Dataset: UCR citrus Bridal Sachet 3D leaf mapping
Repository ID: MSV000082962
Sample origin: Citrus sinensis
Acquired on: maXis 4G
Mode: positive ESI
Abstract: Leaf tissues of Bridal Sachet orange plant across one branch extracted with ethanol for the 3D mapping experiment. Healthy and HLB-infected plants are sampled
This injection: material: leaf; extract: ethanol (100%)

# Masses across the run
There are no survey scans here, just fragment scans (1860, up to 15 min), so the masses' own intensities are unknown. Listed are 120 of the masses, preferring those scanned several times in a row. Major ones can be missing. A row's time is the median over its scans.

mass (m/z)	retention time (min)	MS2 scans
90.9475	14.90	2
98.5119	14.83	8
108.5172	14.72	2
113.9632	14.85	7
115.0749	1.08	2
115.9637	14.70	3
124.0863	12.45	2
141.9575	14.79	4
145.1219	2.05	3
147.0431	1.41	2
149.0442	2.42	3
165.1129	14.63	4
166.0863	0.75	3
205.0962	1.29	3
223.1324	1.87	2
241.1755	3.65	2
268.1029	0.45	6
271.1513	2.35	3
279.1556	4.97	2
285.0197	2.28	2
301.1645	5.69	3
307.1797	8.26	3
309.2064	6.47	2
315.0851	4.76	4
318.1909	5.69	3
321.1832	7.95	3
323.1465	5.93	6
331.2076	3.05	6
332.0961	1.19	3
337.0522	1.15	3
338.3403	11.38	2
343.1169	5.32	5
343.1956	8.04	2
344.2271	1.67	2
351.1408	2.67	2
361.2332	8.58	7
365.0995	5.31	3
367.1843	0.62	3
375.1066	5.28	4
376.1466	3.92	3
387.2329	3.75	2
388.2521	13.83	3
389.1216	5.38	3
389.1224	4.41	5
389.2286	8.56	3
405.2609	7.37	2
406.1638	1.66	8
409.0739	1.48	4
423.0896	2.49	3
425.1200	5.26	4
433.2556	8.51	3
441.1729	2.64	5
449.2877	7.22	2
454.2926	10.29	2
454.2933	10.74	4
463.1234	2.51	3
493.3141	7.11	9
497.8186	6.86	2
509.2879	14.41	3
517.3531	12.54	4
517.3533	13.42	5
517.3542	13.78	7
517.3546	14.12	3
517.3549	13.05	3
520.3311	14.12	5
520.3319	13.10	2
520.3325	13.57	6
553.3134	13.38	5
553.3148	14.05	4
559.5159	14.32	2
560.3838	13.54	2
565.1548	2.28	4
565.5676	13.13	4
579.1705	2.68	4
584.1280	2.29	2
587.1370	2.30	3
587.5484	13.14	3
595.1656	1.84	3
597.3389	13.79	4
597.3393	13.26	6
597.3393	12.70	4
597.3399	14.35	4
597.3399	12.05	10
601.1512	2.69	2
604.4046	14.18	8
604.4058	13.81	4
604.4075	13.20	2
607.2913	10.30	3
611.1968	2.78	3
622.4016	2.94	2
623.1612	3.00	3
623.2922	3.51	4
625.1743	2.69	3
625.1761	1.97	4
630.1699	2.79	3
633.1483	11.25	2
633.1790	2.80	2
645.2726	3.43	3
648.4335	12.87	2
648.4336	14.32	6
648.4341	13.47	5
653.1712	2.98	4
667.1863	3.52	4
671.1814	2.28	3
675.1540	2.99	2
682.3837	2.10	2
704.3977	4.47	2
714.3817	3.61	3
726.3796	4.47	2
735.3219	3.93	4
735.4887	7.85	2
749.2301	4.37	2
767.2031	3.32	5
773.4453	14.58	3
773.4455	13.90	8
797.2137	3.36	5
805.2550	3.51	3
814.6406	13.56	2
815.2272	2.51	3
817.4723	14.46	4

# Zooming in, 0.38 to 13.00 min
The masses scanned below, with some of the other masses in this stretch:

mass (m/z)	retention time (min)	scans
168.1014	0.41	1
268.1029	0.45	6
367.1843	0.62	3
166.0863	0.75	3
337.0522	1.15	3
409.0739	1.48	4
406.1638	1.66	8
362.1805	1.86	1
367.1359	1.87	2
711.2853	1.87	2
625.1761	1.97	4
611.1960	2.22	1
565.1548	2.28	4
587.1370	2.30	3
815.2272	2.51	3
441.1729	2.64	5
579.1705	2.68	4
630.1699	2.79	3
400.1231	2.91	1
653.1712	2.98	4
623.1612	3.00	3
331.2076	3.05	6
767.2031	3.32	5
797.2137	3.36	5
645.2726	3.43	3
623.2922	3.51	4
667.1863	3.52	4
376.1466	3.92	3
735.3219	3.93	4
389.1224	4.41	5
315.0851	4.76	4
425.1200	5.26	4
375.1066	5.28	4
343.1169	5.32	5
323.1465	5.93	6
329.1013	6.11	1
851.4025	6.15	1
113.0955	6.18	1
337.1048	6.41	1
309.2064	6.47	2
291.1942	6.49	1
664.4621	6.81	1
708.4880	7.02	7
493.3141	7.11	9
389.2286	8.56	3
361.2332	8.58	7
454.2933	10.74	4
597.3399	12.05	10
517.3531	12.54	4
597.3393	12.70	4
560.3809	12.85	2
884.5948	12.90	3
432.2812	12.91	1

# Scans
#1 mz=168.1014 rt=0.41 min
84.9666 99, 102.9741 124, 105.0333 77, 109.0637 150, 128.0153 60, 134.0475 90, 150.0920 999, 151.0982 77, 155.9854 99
Likely formula C9H13NO2 ([M+H]+, ion C9H14NO2+). Estimated probability 0.97.
Peaks: 105.0333 C7H5O+; 109.0637 C7H9O+; 150.0920 C9H12NO+

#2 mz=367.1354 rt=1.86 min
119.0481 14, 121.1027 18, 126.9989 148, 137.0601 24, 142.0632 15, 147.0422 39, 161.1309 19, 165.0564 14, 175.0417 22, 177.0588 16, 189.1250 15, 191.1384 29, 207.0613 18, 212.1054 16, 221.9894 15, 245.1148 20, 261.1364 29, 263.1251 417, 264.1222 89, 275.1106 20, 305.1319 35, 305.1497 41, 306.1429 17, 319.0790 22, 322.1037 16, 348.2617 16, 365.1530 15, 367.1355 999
Likely formula C16H24O8 ([M+Na]+, ion C16H24NaO8+). Estimated probability 0.93. Class: Carboxylic acids and derivatives.
Peaks: 126.9989 C3H4NaO4+; 137.0601 C8H9O2+; 191.1384 C11H20NaO+; 207.0613 C9H12NaO4+; 305.1319 C15H22NaO5+; 367.1355 precursor

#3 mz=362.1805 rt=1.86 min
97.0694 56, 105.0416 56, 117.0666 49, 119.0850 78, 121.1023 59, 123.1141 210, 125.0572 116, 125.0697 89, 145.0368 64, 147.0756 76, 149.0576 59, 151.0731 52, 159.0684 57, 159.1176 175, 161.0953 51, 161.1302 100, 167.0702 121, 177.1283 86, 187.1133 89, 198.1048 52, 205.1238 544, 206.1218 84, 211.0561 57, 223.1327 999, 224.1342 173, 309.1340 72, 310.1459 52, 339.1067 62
Comes out with scan 2, and the two masses fit one molecule, C16H24O8, as [M+Na]+ there and [M+NH4]+ here. So this ion is probably C16H28NO8+.
Peaks: 119.0850 C9H11+; 149.0576 C9H9O2+; 159.1176 C12H15+; 161.0953 C11H13O+; 167.0702 C9H11O3+; 177.1283 C12H17O+; 223.1327 C13H19O3+; 309.1340 C16H21O6+; 310.1459 C12H24NO8+

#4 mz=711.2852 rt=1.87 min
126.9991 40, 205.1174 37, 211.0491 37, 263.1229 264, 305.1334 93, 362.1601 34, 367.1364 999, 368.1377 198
Appears at about the same time as scan 2, and the two masses fit one molecule, C16H24O8, as [M+Na]+ there and [2M+Na]+ here. So this ion is probably C32H48NaO16+.
Peaks: 263.1229 C13H20NaO4+

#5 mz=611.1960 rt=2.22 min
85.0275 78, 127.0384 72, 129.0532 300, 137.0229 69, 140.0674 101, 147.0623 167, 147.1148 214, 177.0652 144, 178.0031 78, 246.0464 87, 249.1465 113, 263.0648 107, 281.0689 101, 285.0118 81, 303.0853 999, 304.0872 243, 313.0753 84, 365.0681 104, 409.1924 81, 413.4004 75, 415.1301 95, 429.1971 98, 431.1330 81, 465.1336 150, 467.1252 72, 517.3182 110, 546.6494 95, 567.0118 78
The ion is C28H35O15+. Estimated probability 0.99.
Peaks: 85.0275 C4H5O2+; 127.0384 C6H7O3+; 129.0532 C6H9O3+; 137.0229 C7H5O3+; 147.1148 C11H15+; 249.1465 C15H21O3+; 303.0853 C16H15O6+; 313.0753 C10H17O11+; 365.0681 C13H17O12+; 431.1330 C22H23O9+; 465.1336 C22H25O11+
Structure candidates for C28H34O15 [M+H]+, most likely first: Hesperidin, COc1ccc(C2CC(=O)c3c(O)cc(OC4OC(COC5OC(C)C(O)C(O)C5O)C(O)C(O)C4O)cc3O2)cc1O: 0.10; COc1cc(O)cc(C2CC(=O)c3c(O)cc(OC4OC(CO)C(O)C(O)C4OC4OC(C)C(O)C(O)C4O)cc3O2)c1: 0.03; not listed: 0.87

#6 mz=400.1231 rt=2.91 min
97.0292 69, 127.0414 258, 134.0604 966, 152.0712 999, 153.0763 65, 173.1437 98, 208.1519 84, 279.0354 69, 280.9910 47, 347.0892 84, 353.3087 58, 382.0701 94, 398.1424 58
Likely formula C17H21NO10 ([M+H]+, ion C17H22NO10+). Estimated probability 0.93.
Peaks: 97.0292 C5H5O2+; 134.0604 C8H8NO+; 152.0712 C8H10NO2+; 279.0354 C9H11O10+
Structure candidates for C17H21NO10 [M+H]+, most likely first: CNc1ccccc1C(=O)OC1OC(COC(=O)CC(=O)O)C(O)C(O)C1O (in silico): 0.14; not listed: 0.86

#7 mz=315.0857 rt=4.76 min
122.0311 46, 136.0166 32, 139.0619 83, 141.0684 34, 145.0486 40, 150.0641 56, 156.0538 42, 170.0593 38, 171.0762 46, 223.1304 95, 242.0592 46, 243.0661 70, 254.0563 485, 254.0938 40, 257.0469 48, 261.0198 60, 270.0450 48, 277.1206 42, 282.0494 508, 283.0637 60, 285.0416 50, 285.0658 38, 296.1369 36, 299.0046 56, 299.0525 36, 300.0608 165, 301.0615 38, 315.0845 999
Likely formula C17H14O6 ([M+H]+, ion C17H15O6+). Estimated probability 0.92.
Peaks: 141.0684 C11H9+; 145.0486 C6H9O4+; 243.0661 C14H11O4+; 299.0525 C16H11O6+; 315.0845 precursor

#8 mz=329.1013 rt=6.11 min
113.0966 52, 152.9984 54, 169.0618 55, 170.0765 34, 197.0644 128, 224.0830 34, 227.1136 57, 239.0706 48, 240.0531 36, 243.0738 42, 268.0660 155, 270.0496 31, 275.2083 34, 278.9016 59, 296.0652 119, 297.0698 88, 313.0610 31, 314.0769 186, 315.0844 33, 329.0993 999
Best ion formula, uncertain: C18H17O6+.

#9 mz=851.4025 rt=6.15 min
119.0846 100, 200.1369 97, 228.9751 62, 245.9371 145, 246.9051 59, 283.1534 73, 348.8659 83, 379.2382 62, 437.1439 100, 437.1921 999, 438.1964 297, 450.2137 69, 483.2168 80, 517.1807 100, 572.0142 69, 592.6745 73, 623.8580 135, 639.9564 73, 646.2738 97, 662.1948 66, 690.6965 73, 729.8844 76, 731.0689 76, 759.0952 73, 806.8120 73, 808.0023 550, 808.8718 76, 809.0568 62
Best ion formula, uncertain: C48H60NaO12+. This scan alone may not settle the call. Estimated probability 0.77.
Peaks: 119.0846 C9H11+; 283.1534 C15H23O5+

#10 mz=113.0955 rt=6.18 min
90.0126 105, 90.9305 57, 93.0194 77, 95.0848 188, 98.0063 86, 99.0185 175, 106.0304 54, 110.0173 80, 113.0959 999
Likely formula C7H12O ([M+H]+, ion C7H13O+).

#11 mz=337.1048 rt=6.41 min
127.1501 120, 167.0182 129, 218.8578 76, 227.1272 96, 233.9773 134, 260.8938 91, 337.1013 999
Best ion formula, uncertain: C18H18NaO5+. Another ion of the same compound would help confirm this.

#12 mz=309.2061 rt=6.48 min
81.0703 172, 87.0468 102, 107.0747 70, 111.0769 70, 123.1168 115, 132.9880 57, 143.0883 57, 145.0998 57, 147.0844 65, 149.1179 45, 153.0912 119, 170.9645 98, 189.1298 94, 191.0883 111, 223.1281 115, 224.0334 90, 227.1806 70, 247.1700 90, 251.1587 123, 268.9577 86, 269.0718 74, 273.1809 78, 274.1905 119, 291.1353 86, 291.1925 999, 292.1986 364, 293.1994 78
Likely formula C18H28O4 ([M+H]+, ion C18H29O4+). This scan alone may not settle the call. Estimated probability 0.73.
Peaks: 81.0703 C6H9+; 123.1168 C9H15+; 145.0998 C11H13+; 149.1179 C7H17O3+; 153.0912 C9H13O2+; 227.1806 C17H23+; 247.1700 C16H23O2+; 291.1925 C18H27O3+

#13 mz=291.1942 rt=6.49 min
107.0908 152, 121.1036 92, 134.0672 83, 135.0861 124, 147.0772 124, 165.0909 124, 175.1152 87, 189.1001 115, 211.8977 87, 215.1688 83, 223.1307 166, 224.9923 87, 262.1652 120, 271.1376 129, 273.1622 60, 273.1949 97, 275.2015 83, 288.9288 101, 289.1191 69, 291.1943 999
Best ion formula, uncertain: C18H27O3+. This scan alone may not settle the call.

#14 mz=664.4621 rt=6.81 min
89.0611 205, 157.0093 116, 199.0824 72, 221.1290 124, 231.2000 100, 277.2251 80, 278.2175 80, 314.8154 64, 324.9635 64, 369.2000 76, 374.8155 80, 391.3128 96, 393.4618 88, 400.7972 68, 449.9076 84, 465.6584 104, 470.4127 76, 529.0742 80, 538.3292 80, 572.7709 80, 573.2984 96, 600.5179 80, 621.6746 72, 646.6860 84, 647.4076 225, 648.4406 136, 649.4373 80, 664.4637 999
The ion is C34H66NO11+. This scan alone may not settle the call.

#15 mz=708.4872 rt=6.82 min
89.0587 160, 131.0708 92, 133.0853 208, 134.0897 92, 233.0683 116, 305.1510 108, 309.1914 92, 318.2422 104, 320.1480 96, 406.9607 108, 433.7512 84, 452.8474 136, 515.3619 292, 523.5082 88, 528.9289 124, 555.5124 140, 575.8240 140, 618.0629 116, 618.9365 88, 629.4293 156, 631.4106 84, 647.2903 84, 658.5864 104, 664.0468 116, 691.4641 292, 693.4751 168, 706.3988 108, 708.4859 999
The ion is C36H70NO12+. This scan alone may not settle the call.

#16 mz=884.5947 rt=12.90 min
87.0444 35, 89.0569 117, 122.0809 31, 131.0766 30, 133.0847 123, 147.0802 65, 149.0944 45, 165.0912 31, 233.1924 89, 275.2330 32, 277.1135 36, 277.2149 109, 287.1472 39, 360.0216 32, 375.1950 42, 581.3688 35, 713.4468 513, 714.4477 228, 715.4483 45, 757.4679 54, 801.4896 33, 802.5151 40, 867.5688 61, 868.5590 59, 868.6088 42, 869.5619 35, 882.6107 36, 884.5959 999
Neutral losses: NH3 to 867.5688. Small ions: 122.0809 C4H12NO3+, 87.0444 C4H7O2+.

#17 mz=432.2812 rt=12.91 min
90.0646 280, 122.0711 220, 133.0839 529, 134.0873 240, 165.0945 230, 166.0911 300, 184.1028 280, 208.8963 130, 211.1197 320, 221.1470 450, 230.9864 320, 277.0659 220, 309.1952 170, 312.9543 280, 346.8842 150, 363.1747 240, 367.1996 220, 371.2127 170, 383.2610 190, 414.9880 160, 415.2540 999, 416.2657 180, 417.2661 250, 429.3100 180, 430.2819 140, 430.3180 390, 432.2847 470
The ion is C18H42NO10+. This scan alone may not settle the call.

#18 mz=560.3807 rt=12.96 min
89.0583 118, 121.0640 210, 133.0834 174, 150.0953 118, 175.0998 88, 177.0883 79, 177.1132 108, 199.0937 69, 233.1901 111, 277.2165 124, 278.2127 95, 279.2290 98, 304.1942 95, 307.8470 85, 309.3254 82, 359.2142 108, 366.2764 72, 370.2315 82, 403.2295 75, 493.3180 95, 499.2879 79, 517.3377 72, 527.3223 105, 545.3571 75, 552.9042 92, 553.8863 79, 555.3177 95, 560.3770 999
Best ion formula, uncertain: C29H54NO9+. This spectrum alone may not be enough to confirm it.

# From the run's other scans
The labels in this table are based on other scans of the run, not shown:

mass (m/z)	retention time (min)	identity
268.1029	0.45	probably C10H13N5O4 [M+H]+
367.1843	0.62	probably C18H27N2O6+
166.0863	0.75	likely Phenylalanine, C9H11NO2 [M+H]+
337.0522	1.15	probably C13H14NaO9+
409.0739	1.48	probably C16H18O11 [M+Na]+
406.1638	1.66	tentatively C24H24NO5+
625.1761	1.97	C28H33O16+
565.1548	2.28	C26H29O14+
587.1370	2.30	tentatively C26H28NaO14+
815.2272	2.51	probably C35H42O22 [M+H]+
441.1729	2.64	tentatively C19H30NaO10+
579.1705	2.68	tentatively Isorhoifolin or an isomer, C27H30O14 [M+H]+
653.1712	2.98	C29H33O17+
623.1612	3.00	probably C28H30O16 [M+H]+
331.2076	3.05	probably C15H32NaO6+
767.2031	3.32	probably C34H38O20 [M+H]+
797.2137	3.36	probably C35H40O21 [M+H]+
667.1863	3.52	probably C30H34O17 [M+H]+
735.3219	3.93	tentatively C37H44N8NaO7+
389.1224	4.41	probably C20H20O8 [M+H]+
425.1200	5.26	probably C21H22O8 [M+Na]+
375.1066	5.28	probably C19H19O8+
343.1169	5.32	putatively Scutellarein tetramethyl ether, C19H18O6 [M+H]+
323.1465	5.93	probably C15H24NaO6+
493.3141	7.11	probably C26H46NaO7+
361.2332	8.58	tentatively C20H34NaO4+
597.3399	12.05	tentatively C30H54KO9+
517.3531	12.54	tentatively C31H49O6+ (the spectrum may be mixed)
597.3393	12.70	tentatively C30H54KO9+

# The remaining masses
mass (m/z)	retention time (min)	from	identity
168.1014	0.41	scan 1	probably C9H13NO2 [M+H]+
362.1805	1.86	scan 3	probably C16H24O8 [M+NH4]+
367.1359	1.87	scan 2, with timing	probably [M+Na]+ of the molecule that gives 362.1805 (C16H24O8)
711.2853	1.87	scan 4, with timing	probably [2M+Na]+ of the molecule that gives 362.1805 (C16H24O8)
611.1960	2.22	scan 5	C28H35O15+
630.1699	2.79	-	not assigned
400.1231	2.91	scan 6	probably C17H21NO10 [M+H]+
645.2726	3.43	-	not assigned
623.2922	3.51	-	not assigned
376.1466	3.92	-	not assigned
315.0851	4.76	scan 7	probably C17H14O6 [M+H]+
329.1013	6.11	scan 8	tentatively C18H17O6+
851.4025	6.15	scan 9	tentatively C48H60NaO12+
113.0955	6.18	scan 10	probably C7H12O [M+H]+
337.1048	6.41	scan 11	tentatively C18H18NaO5+
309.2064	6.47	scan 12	probably C18H28O4 [M+H]+
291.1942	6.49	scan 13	tentatively C18H27O3+
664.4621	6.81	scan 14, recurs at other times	probably C34H66NO11+ (perhaps background, or a peak's tail)
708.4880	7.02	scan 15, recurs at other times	probably C36H70NO12+ (perhaps background, or a peak's tail)
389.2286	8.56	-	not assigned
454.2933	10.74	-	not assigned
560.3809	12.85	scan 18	tentatively C29H54NO9+
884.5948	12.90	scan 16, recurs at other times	not assigned (perhaps background, or a peak's tail)
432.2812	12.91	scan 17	probably C18H42NO10+

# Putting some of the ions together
- At 1.86 min, 3 masses probably come from one molecule, C16H24O8: 362.1805 [M+NH4]+, 367.1359 [M+Na]+ and 711.2853 [2M+Na]+.